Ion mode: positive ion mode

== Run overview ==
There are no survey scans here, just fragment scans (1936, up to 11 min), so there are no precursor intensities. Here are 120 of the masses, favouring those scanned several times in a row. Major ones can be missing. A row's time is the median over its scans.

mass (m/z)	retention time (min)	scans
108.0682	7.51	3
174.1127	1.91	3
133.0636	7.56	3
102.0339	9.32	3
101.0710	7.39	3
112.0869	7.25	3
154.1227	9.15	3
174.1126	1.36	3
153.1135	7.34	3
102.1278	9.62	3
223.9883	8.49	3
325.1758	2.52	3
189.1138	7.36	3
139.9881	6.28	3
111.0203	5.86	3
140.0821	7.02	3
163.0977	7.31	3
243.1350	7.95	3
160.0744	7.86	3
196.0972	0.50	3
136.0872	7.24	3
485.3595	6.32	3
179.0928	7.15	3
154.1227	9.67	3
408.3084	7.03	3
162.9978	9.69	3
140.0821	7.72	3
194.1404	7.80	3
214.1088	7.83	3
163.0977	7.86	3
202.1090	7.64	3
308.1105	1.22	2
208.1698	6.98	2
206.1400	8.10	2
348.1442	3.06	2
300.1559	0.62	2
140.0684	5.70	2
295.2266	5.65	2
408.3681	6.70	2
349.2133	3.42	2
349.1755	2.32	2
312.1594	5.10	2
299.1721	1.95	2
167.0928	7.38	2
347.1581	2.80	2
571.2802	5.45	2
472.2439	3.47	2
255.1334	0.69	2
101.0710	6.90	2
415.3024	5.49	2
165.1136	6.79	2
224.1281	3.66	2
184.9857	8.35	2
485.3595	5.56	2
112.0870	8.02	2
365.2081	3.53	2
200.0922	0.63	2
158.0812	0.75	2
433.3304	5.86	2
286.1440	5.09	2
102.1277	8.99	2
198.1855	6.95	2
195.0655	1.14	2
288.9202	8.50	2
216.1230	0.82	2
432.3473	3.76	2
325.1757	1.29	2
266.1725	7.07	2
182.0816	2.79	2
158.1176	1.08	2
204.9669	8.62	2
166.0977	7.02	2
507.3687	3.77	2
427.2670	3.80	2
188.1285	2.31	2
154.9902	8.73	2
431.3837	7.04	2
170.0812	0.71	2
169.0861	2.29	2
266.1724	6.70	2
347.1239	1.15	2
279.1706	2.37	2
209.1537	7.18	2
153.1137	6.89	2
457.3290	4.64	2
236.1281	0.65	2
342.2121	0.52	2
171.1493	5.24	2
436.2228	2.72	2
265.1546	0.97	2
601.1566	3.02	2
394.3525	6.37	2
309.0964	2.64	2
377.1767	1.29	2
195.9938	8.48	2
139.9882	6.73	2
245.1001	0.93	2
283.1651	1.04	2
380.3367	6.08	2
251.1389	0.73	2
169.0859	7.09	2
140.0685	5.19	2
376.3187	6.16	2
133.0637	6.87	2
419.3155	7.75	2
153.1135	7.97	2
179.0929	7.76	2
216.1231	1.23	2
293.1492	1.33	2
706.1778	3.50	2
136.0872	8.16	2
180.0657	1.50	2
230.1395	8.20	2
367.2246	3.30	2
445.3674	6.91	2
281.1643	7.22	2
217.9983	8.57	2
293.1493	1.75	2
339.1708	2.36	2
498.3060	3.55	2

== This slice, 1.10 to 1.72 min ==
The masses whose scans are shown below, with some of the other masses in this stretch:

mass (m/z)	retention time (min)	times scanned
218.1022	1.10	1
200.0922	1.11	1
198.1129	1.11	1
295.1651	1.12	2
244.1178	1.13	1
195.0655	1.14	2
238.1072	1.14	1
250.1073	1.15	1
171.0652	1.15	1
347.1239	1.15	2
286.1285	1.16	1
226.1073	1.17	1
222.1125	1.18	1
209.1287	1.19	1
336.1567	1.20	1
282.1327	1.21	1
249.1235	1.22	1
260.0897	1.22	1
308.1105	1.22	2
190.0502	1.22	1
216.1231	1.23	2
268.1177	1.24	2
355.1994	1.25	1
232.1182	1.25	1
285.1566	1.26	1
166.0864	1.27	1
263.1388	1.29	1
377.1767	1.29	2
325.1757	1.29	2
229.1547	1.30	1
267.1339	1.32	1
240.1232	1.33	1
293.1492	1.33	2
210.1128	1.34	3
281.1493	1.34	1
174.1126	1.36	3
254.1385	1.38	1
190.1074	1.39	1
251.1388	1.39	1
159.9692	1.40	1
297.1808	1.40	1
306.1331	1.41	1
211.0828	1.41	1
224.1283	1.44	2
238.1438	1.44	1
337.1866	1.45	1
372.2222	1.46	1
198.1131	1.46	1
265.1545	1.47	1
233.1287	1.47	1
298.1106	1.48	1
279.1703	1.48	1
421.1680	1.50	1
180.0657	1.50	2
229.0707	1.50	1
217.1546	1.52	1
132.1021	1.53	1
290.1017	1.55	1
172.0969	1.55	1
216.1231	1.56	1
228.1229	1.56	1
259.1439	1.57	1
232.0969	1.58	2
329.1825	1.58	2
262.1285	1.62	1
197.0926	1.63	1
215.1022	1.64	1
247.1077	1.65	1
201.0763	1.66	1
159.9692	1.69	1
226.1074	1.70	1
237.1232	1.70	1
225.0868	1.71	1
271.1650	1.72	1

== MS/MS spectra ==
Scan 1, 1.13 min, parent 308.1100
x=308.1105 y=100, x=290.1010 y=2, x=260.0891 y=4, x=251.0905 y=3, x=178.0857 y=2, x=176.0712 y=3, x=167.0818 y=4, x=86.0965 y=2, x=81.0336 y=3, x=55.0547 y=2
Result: Tentative composition C13H19NNaO6+. This scan alone may not settle the call.
Assigned peaks:
  308.1105 C13H19NNaO6+ precursor
  290.1010 C13H17NNaO5+
  260.0891 C12H15NNaO4+
  178.0857 C10H12NO2+
  176.0712 C10H10NO2+
  86.0965 C5H12N+
  81.0336 C5H5O+
  55.0547 C4H7+

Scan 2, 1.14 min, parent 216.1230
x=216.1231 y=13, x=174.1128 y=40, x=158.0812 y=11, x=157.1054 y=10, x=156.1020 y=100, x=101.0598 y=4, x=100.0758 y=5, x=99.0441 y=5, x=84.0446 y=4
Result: Likely formula C10H17NO4 ([M+H]+, ion C10H18NO4+). Class: Carboxylic acids and derivatives.
Assigned peaks:
  216.1231 C10H18NO4+ precursor
  174.1128 C8H16NO3+
  158.0812 C7H12NO3+
  156.1020 C8H14NO2+
  101.0598 C5H9O2+
  100.0758 C5H10NO+
  99.0441 C5H7O2+
  84.0446 C4H6NO+

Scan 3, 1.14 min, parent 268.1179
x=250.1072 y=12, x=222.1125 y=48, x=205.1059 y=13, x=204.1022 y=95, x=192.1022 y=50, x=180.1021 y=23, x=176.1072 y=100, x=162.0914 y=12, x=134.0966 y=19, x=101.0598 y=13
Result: The ion is C13H18NO5+.
Assigned peaks:
  250.1072 C13H16NO4+
  222.1125 C12H16NO3+
  204.1022 C12H14NO2+
  192.1022 C11H14NO2+
  180.1021 C10H14NO2+
  176.1072 C11H14NO+
  162.0914 C10H12NO+
  134.0966 C9H12N+
  101.0598 C5H9O2+

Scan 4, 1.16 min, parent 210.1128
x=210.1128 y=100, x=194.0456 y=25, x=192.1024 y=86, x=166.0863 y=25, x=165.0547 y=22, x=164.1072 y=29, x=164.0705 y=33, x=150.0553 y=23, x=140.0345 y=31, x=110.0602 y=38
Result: Likely formula C11H15NO3 ([M+H]+, ion C11H16NO3+).
Ranked candidates for C11H15NO3 [M+H]+:
  p-Lactophenetide, CCOc1ccc(NC(=O)C(C)O)cc1 (0.17)
  other (0.83)
Assigned peaks:
  210.1128 C11H16NO3+ precursor
  192.1024 C11H14NO2+
  166.0863 C9H12NO2+
  165.0547 C9H9O3+
  164.1072 C10H14NO+
  164.0705 C9H10NO2+
  150.0553 C8H8NO2+
  140.0345 C6H6NO3+
  110.0602 C6H8NO+

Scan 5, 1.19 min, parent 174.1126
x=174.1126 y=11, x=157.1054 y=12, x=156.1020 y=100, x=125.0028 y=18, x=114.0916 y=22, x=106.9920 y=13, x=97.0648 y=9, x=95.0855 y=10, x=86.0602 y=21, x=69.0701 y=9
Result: The ion is C8H16NO3+. Possibly formed in the source.
Assigned peaks:
  174.1126 C8H16NO3+ precursor
  156.1020 C8H14NO2+
  114.0916 C6H12NO+
  97.0648 C6H9O+
  95.0855 C7H11+
  86.0602 C4H8NO+
  69.0701 C5H9+

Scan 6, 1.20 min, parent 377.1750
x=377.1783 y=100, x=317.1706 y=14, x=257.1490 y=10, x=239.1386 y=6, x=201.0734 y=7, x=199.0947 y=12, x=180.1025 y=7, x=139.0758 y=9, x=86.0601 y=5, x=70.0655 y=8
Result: By mass alone: 139.0758 C8H11O2+, 86.0601 C4H8NO+, 70.0655 C4H8N+. No formula scored well. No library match.

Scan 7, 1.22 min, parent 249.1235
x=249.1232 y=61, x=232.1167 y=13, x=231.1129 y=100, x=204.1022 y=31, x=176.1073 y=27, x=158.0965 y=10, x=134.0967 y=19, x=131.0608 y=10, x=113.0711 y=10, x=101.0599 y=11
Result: The ion is C13H17N2O3+.
Assigned peaks:
  249.1232 C13H17N2O3+ precursor
  231.1129 C13H15N2O2+
  204.1022 C12H14NO2+
  176.1073 C11H14NO+
  158.0965 C11H12N+
  134.0967 C9H12N+
  131.0608 C8H7N2+
  113.0711 C5H9N2O+
  101.0599 C5H9O2+

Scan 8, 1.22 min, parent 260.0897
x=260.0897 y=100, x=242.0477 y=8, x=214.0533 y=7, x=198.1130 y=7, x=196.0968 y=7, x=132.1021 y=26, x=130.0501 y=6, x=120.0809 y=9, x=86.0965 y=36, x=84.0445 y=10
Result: By mass alone: 132.1021 C6H14NO2+, 130.0501 C5H8NO3+, 120.0809 C8H10N+, 86.0965 C5H12N+, 84.0445 C4H6NO+. Candidate ion formulas, none certain: C7H19NO7P+, score 0.09. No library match.

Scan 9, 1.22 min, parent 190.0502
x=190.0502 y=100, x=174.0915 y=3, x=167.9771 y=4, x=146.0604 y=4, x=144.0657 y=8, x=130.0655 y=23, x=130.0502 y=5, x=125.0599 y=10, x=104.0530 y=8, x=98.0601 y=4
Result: Tentative composition C10H8NO3+. The call may need more than this one scan.

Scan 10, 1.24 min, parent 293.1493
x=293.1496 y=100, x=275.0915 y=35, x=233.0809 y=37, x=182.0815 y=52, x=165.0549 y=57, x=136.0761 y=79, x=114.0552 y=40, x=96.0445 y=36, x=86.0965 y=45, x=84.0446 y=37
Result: Tentative composition C15H21N2O4+. This scan alone may not settle the call.
Assigned peaks:
  293.1496 C15H21N2O4+ precursor
  233.0809 C13H13O4+
  182.0815 C9H12NO3+
  165.0549 C9H9O3+
  136.0761 C8H10NO+
  114.0552 C5H8NO2+
  96.0445 C5H6NO+
  86.0965 C5H12N+
  84.0446 C4H6NO+

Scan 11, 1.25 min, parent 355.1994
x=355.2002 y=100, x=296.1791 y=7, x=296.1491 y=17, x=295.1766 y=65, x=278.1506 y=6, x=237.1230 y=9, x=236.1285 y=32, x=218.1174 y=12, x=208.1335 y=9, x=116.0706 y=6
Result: By mass alone: 116.0706 C5H10NO2+. No formula scored well. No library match.

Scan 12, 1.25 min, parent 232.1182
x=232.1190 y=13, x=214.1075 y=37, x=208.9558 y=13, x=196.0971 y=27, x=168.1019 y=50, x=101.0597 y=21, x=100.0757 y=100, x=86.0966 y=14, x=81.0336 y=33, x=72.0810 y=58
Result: Likely formula C10H17NO5 ([M+H]+, ion C10H18NO5+).
Ranked candidates for C10H17NO5 [M+H]+:
  CC(CC(=O)O)C(=O)NC(C(=O)O)C(C)C (in silico) (0.13)
  CC(CC(=O)NC(C(=O)O)C(C)C)C(=O)O (in silico) (0.05)
  other (0.82)
Assigned peaks:
  232.1190 C10H18NO5+ precursor
  214.1075 C10H16NO4+
  196.0971 C10H14NO3+
  168.1019 C9H14NO2+
  101.0597 C5H9O2+
  100.0757 C5H10NO+
  86.0966 C5H12N+
  81.0336 C5H5O+
  72.0810 C4H10N+

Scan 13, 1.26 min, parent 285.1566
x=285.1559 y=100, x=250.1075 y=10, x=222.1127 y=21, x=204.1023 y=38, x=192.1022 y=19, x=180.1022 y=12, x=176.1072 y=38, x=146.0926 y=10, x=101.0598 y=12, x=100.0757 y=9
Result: Tentative composition C12H21N4O4+. This scan alone may not settle the call.
Ranked candidates for C12H20N4O4 [M+H]+:
  NCC(=O)N1CCCC1C(=O)NC(C=O)CCC(N)=O (0.10)
  other (0.90)
Assigned peaks:
  285.1559 C12H21N4O4+ precursor
  192.1022 C11H14NO2+
  180.1022 C10H14NO2+
  176.1072 C11H14NO+
  146.0926 C5H12N3O2+
  101.0598 C5H9O2+
  100.0757 C5H10NO+

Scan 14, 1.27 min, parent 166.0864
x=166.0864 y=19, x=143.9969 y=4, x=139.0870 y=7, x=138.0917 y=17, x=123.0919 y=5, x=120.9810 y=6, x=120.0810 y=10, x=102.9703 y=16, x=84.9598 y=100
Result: The ion is C9H12NO2+. Some main peaks are unassigned, so the spectrum may be mixed.

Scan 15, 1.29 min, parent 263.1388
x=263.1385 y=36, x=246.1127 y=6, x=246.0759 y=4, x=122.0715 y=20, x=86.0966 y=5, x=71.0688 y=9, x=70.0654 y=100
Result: Tentatively Prolylyphenylalanine, O=C(O)C(Cc1ccccc1)NC(=O)C1CCCN1 or a related isomer (C14H18N2O3, [M+H]+). Class: Carboxylic acids and derivatives.
Assigned peaks:
  263.1385 C14H19N2O3+ precursor
  246.1127 C14H16NO3+
  86.0966 C5H12N+
  70.0654 C4H8N+

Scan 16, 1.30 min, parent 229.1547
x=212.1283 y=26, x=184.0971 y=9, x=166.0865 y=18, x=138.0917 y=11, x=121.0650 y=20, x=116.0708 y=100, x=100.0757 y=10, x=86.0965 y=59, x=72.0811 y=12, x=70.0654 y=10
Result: Likely formula C11H20N2O3 ([M+H]+, ion C11H21N2O3+). Class: Carboxylic acids and derivatives.
Ranked candidates for C11H20N2O3 [M+H]+:
  H-Ile-Pro-OH, CCC(C)C(N)C(=O)N1CCCC1C(=O)O (0.08)
  Leucylproline, CC(C)CC(N)C(=O)N1CCCC1C(=O)O (0.08)
  other (0.84)
Assigned peaks:
  212.1283 C11H18NO3+
  184.0971 C9H14NO3+
  166.0865 C9H12NO2+
  138.0917 C8H12NO+
  121.0650 C8H9O+
  116.0708 C5H10NO2+
  100.0757 C5H10NO+
  86.0965 C5H12N+
  72.0811 C4H10N+
  70.0654 C4H8N+

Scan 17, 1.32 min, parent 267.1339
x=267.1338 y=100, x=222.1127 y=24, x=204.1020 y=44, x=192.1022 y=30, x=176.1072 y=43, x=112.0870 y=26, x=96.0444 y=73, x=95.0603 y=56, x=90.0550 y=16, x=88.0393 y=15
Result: Tentative composition C13H19N2O4+.
Assigned peaks:
  267.1338 C13H19N2O4+ precursor
  222.1127 C12H16NO3+
  204.1020 C12H14NO2+
  192.1022 C11H14NO2+
  176.1072 C11H14NO+
  96.0444 C5H6NO+
  95.0603 C5H7N2+
  90.0550 C3H8NO2+
  88.0393 C3H6NO2+

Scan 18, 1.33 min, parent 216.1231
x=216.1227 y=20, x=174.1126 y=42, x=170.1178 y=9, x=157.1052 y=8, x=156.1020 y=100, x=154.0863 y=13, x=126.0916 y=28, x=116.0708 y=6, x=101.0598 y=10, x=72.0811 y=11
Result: The ion is C10H18NO4+.
Assigned peaks:
  216.1227 C10H18NO4+ precursor
  174.1126 C8H16NO3+
  170.1178 C9H16NO2+
  156.1020 C8H14NO2+
  154.0863 C8H12NO2+
  126.0916 C7H12NO+
  116.0708 C5H10NO2+
  101.0598 C5H9O2+
  72.0811 C4H10N+

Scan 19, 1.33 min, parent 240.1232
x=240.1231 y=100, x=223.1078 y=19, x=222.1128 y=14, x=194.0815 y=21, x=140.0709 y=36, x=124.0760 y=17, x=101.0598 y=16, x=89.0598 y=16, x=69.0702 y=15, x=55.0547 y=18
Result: The ion is C12H18NO4+.
Assigned peaks:
  240.1231 C12H18NO4+ precursor
  222.1128 C12H16NO3+
  194.0815 C10H12NO3+
  140.0709 C7H10NO2+
  124.0760 C7H10NO+
  101.0598 C5H9O2+
  89.0598 C4H9O2+
  69.0702 C5H9+
  55.0547 C4H7+

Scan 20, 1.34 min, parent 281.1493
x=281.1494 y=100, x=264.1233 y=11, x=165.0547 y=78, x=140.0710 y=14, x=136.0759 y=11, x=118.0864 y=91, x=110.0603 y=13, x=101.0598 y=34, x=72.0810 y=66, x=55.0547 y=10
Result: Likely formula C14H20N2O4 ([M+H]+, ion C14H21N2O4+).
Assigned peaks:
  281.1494 C14H21N2O4+ precursor
  264.1233 C14H18NO4+
  165.0547 C9H9O3+
  140.0710 C7H10NO2+
  136.0759 C8H10NO+
  118.0864 C5H12NO2+
  110.0603 C6H8NO+
  101.0598 C5H9O2+
  72.0810 C4H10N+
  55.0547 C4H7+

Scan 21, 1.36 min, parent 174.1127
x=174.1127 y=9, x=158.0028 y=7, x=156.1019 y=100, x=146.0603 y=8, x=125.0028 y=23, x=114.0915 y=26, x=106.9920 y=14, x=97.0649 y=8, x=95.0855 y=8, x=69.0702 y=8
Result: The ion is C8H16NO3+.
Assigned peaks:
  174.1127 C8H16NO3+ precursor
  156.1019 C8H14NO2+
  114.0915 C6H12NO+
  97.0649 C6H9O+
  95.0855 C7H11+
  69.0702 C5H9+

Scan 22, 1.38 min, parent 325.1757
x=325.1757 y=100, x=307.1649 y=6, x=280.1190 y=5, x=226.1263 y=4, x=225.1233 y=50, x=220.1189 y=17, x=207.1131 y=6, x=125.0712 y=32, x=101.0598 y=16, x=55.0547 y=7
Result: Tentative composition C16H25N2O5+. This ion alone may not settle the call.
Assigned peaks:
  325.1757 C16H25N2O5+ precursor
  307.1649 C16H23N2O4+
  280.1190 C14H18NO5+
  225.1233 C11H17N2O3+
  220.1189 C9H18NO5+
  207.1131 C11H15N2O2+
  125.0712 C6H9N2O+
  101.0598 C5H9O2+
  55.0547 C4H7+

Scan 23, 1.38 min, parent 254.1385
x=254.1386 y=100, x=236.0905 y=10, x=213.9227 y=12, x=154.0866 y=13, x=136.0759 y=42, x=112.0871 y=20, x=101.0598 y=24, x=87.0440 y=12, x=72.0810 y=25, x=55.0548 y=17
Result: Likely formula C13H19NO4 ([M+H]+, ion C13H20NO4+).
Ranked candidates for C13H19NO4 [M+H]+:
  9-Angeloylretronecine N-oxide, CC=C(C)C(=O)OCC1=CC[N+]2([O-])CCC(O)C12 (0.31)
  CC1CC(OCC2=C3CCCC3NC2=O)OC1O (0.04)
  CC(C)=CC(=O)OCC1=CC[N+]2([O-])CCC(O)C12 (0.03)
  other (0.62)
Assigned peaks:
  254.1386 C13H20NO4+ precursor
  154.0866 C8H12NO2+
  136.0759 C8H10NO+
  101.0598 C5H9O2+
  87.0440 C4H7O2+
  72.0810 C4H10N+
  55.0548 C4H7+

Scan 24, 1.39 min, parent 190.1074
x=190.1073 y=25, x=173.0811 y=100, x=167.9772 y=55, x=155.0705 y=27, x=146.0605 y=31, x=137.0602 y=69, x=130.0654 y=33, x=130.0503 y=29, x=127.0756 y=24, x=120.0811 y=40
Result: The ion is C8H16NO4+.
Assigned peaks:
  190.1073 C8H16NO4+ precursor
  173.0811 C8H13O4+
  155.0705 C8H11O3+
  137.0602 C8H9O2+
  130.0503 C5H8NO3+
  127.0756 C7H11O2+

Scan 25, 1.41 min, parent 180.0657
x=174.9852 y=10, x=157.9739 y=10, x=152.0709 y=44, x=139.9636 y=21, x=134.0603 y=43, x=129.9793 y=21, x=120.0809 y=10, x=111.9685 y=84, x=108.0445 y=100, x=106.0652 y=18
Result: The ion is C9H10NO3+.
Ranked candidates:
  2-[2-formyl-5-(hydroxymethyl)pyrrol-1-yl]propanoic acid, CC(C(=O)O)n1c(C=O)ccc1CO as [M+H-H2O]+ (in silico) (0.09)
  CC1C(=O)OCc2ccc(C=O)n21 as [M+H]+ (0.08)
  other (0.83)
Assigned peaks:
  152.0709 C8H10NO2+
  134.0603 C8H8NO+
  108.0445 C6H6NO+
  106.0652 C7H8N+

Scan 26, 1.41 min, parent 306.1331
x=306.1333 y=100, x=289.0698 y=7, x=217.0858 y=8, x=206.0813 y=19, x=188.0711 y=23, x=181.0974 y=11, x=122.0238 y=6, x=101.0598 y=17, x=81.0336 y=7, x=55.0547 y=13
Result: Tentative composition C16H20NO5+.
Assigned peaks:
  306.1333 C16H20NO5+ precursor
  217.0858 C13H13O3+
  206.0813 C11H12NO3+
  188.0711 C11H10NO2+
  122.0238 C6H4NO2+
  101.0598 C5H9O2+
  81.0336 C5H5O+
  55.0547 C4H7+

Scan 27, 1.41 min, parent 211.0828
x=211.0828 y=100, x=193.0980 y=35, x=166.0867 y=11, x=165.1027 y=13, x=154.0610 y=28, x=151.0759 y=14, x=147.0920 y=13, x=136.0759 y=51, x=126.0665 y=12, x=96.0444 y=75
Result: Tentative composition C8H11N4O3+.

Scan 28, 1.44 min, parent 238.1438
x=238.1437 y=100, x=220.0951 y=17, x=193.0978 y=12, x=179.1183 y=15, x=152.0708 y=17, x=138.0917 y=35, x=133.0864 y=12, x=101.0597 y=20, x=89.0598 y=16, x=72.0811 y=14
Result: Likely formula C13H19NO3 ([M+H]+, ion C13H20NO3+).
Ranked candidates for C13H19NO3 [M+H]+:
  7-Angelylretronecine, CC=C(C)C(=O)OC1CCN2CC=C(CO)C12 (0.28)
  CC=C(C)C(=O)OCC1=CCC2CCC(O)N12 (0.11)
  CC=C(C)C(=O)OCC1=CCN2CC(O)CC12 (0.06)
  CC=C(C)C(=O)OC1CC2C(CO)=CCN2C1 (0.05)
  5-hydroxy-N-[2-(4-hydroxyphenyl)ethyl]pentanamide, O=C(CCCCO)NCCc1ccc(O)cc1 (0.04)
  other (0.46)
Assigned peaks:
  238.1437 C13H20NO3+ precursor
  152.0708 C8H10NO2+
  138.0917 C8H12NO+
  101.0597 C5H9O2+
  72.0811 C4H10N+

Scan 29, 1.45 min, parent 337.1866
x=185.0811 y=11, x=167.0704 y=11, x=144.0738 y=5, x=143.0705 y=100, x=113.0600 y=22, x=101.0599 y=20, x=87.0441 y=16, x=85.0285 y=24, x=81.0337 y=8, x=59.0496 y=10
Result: By mass alone: 143.0705 C7H11O3+, 113.0600 C6H9O2+, 101.0599 C5H9O2+, 87.0441 C4H7O2+, 85.0285 C4H5O2+, 81.0337 C5H5O+, 59.0496 C3H7O+. Candidate ion formulas, none certain: C16H25N4O4+, score 0.32; C15H29O8+, score 0.15. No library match.

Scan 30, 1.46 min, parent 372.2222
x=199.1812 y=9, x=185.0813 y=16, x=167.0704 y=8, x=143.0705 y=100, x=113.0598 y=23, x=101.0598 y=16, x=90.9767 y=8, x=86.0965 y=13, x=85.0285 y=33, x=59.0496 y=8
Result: Tentative composition C15H34NO9+.
Ranked candidates for C15H30O9 [M+NH4]+:
  CC(O)COCC1OC(O)C(OCC(C)O)C(OCC(C)O)C1O (0.14)
  other (0.86)
Assigned peaks:
  185.0813 C9H13O4+
  167.0704 C9H11O3+
  143.0705 C7H11O3+
  113.0598 C6H9O2+
  101.0598 C5H9O2+
  85.0285 C4H5O2+
  59.0496 C3H7O+

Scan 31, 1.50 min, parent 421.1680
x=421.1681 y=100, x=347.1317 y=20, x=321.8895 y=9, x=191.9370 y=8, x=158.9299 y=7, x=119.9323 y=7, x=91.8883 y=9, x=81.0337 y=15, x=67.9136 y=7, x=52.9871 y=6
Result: The ion is C16H30NaO11+. This ion alone may not settle the call.

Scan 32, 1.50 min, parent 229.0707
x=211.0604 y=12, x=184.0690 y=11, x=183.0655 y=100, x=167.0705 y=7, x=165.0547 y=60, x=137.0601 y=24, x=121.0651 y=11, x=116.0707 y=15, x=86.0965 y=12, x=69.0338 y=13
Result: Precursor loses H2O to 211.0604, CH2O2 to 183.0655, CH2O2 + H2O to 165.0547. By mass alone: 137.0601 C8H9O2+, 121.0651 C8H9O+, 69.0338 C4H5O+. No formula scored well. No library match.

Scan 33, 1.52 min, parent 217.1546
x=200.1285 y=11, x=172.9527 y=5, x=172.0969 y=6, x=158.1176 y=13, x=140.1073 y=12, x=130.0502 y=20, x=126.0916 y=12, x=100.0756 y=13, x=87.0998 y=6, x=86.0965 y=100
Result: Likely formula C10H20N2O3 ([M+H]+, ion C10H21N2O3+). Class: Carboxylic acids and derivatives.
Assigned peaks:
  200.1285 C10H18NO3+
  172.0969 C8H14NO3+
  158.1176 C8H16NO2+
  140.1073 C8H14NO+
  130.0502 C5H8NO3+
  126.0916 C7H12NO+
  100.0756 C5H10NO+
  86.0965 C5H12N+

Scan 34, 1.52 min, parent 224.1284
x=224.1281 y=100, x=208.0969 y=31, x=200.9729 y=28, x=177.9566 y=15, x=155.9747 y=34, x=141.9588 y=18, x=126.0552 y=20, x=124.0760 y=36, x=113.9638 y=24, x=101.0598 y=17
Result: The ion is C12H18NO3+. This scan alone may not settle the call.

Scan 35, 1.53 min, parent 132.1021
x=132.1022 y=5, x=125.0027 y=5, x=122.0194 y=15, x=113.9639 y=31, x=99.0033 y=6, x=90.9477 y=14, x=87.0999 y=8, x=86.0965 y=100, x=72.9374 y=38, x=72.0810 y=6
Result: Likely formula C6H13NO2 ([M+H]+, ion C6H14NO2+). Class: Carboxylic acids and derivatives.
Ranked candidates for C6H13NO2 [M+H]+:
  Leucine, CC(C)CC(N)C(=O)O (0.29)
  Isoleucine, CCC(C)C(N)C(=O)O (0.12)
  Norleucine, CCCCC(N)C(=O)O (0.05)
  other (0.54)
Assigned peaks:
  132.1022 C6H14NO2+ precursor
  86.0965 C5H12N+
  72.0810 C4H10N+

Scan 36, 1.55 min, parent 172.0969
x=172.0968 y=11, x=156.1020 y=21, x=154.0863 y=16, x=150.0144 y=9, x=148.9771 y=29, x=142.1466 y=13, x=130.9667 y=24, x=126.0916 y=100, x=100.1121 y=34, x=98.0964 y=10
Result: The ion is C8H14NO3+.
Assigned peaks:
  172.0968 C8H14NO3+ precursor
  154.0863 C8H12NO2+
  126.0916 C7H12NO+
  100.1121 C6H14N+
  98.0964 C6H12N+

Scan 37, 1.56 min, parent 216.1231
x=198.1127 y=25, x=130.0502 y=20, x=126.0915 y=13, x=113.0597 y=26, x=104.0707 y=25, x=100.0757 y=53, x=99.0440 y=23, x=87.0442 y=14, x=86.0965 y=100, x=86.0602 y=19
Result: Likely formula C10H17NO4 ([M+H]+, ion C10H18NO4+).
Assigned peaks:
  198.1127 C10H16NO3+
  130.0502 C5H8NO3+
  126.0915 C7H12NO+
  113.0597 C6H9O2+
  104.0707 C4H10NO2+
  100.0757 C5H10NO+
  99.0440 C5H7O2+
  87.0442 C4H7O2+
  86.0965 C5H12N+
  86.0602 C4H8NO+

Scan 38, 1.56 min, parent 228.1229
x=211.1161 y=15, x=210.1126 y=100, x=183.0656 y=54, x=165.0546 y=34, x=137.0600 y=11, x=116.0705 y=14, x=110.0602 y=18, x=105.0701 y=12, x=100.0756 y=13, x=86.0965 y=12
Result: Likely formula C11H17NO4 ([M+H]+, ion C11H18NO4+).
Assigned peaks:
  210.1126 C11H16NO3+
  183.0656 C9H11O4+
  165.0546 C9H9O3+
  137.0600 C8H9O2+
  116.0705 C5H10NO2+
  110.0602 C6H8NO+
  105.0701 C8H9+
  100.0756 C5H10NO+
  86.0965 C5H12N+

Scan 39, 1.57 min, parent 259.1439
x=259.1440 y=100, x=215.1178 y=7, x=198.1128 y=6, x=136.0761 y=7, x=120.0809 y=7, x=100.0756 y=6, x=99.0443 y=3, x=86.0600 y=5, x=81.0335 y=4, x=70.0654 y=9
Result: Tentative composition C15H19N2O2+.
Assigned peaks:
  259.1440 C15H19N2O2+ precursor
  215.1178 C13H15N2O+
  136.0761 C8H10NO+
  120.0809 C8H10N+
  100.0756 C5H10NO+
  99.0443 C5H7O2+
  86.0600 C4H8NO+
  81.0335 C5H5O+
  70.0654 C4H8N+

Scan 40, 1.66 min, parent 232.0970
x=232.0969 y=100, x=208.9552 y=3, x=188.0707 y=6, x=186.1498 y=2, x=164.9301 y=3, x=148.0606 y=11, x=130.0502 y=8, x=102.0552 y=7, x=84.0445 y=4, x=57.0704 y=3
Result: Tentative composition C13H14NO3+. This scan alone may not settle the call.
Assigned peaks:
  232.0969 C13H14NO3+ precursor
  188.0707 C11H10NO2+
  130.0502 C5H8NO3+
  102.0552 C4H8NO2+
  84.0445 C4H6NO+
  57.0704 C4H9+

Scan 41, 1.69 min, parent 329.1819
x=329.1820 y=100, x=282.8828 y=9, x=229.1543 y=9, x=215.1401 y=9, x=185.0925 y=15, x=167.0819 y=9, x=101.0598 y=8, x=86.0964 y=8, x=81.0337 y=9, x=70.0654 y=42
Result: Tentative composition C14H25N4O5+.
Ranked candidates for C14H24N4O5 [M+H]+:
  Asn-Pro-Val, CC(C)C(NC(=O)C1CCCN1C(=O)C(N)CC(N)=O)C(=O)O (0.06)
  CCC(C)C(NC(=O)C1CCCN1C(=O)CNC(N)=O)C(=O)O (in silico) (0.04)
  other (0.90)
Assigned peaks:
  329.1820 C14H25N4O5+ precursor
  229.1543 C11H21N2O3+
  215.1401 C10H19N2O3+
  185.0925 C8H13N2O3+
  167.0819 C8H11N2O2+
  101.0598 C5H9O2+
  86.0964 C5H12N+
  81.0337 C5H5O+
  70.0654 C4H8N+

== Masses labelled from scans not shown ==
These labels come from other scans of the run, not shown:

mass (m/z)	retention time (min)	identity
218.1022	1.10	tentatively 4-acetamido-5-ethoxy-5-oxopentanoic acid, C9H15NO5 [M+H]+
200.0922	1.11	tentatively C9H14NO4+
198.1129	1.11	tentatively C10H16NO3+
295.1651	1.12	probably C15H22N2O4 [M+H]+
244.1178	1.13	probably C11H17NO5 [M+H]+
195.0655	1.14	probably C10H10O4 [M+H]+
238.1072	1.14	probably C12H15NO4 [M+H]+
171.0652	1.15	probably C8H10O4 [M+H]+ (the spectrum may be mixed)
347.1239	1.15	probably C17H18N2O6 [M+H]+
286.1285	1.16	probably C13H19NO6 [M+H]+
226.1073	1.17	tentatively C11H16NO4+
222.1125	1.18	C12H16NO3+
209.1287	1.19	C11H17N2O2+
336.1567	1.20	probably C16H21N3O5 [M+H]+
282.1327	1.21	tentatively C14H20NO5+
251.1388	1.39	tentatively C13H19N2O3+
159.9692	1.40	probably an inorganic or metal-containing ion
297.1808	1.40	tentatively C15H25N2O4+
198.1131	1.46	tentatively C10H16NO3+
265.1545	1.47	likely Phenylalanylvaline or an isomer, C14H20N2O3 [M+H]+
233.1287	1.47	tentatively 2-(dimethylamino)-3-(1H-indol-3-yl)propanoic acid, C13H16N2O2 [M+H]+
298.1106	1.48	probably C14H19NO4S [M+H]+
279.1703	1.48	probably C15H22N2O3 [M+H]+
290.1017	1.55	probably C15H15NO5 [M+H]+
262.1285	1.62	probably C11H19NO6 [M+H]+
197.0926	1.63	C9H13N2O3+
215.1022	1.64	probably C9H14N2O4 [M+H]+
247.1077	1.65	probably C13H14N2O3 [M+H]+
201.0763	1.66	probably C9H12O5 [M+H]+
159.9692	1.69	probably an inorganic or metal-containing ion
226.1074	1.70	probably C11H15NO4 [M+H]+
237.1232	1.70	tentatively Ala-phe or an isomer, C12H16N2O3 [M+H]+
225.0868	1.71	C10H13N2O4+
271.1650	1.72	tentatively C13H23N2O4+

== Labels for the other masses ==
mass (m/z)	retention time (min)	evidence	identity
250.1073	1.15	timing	probably [M+H-2H2O]+ of the molecule that gives 286.1285 (C13H19NO6)
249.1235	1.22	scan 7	C13H17N2O3+
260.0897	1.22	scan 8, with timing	probably [M+Na]+ of the molecule that gives 238.1072 (C12H15NO4)
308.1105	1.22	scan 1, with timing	probably [M+Na]+ of the molecule that gives 286.1285 (C13H19NO6)
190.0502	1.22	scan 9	tentatively C10H8NO3+
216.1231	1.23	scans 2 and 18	probably C10H17NO4 [M+H]+
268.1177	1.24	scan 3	C13H18NO5+
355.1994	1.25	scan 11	unassigned
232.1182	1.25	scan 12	probably C10H17NO5 [M+H]+
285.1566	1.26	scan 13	tentatively C12H21N4O4+
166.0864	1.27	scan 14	probably C9H12NO2+ (the spectrum may be mixed)
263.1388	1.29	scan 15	tentatively Prolylyphenylalanine or an isomer, C14H18N2O3 [M+H]+
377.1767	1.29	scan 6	unassigned
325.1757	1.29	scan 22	tentatively C16H25N2O5+
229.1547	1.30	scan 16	probably C11H20N2O3 [M+H]+
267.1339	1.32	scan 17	tentatively C13H19N2O4+
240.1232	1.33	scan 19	C12H18NO4+
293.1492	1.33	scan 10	tentatively C15H21N2O4+
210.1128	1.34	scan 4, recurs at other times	probably C11H15NO3 [M+H]+ (perhaps background, or a peak's tail)
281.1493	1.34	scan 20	probably C14H20N2O4 [M+H]+
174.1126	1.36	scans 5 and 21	C8H16NO3+
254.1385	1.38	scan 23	probably C13H19NO4 [M+H]+
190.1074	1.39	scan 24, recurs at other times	C8H16NO4+ (perhaps background, or a peak's tail)
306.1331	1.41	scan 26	tentatively C16H20NO5+
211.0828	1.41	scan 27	tentatively C8H11N4O3+
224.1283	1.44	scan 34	probably C12H18NO3+
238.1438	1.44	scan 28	probably C13H19NO3 [M+H]+
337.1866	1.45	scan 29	unassigned
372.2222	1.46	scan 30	tentatively C15H34NO9+
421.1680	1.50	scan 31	probably C16H30NaO11+
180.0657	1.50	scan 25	C9H10NO3+
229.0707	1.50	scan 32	unassigned
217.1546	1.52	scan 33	probably C10H20N2O3 [M+H]+
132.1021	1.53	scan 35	probably C6H13NO2 [M+H]+
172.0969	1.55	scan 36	C8H14NO3+
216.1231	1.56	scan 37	probably C10H17NO4 [M+H]+
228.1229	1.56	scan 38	probably C11H17NO4 [M+H]+
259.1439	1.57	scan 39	tentatively C15H19N2O2+
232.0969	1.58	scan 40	tentatively C13H14NO3+
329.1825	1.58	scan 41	tentatively C14H25N4O5+

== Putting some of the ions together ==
- At 1.14 min, 2 masses probably come from one molecule, C12H15NO4: 238.1072 [M+H]+ and 260.0897 [M+Na]+.
- At 1.16 min, 3 masses probably come from one molecule, C13H19NO6: 286.1285 [M+H]+, 308.1105 [M+Na]+ and 250.1073 [M+H-2H2O]+.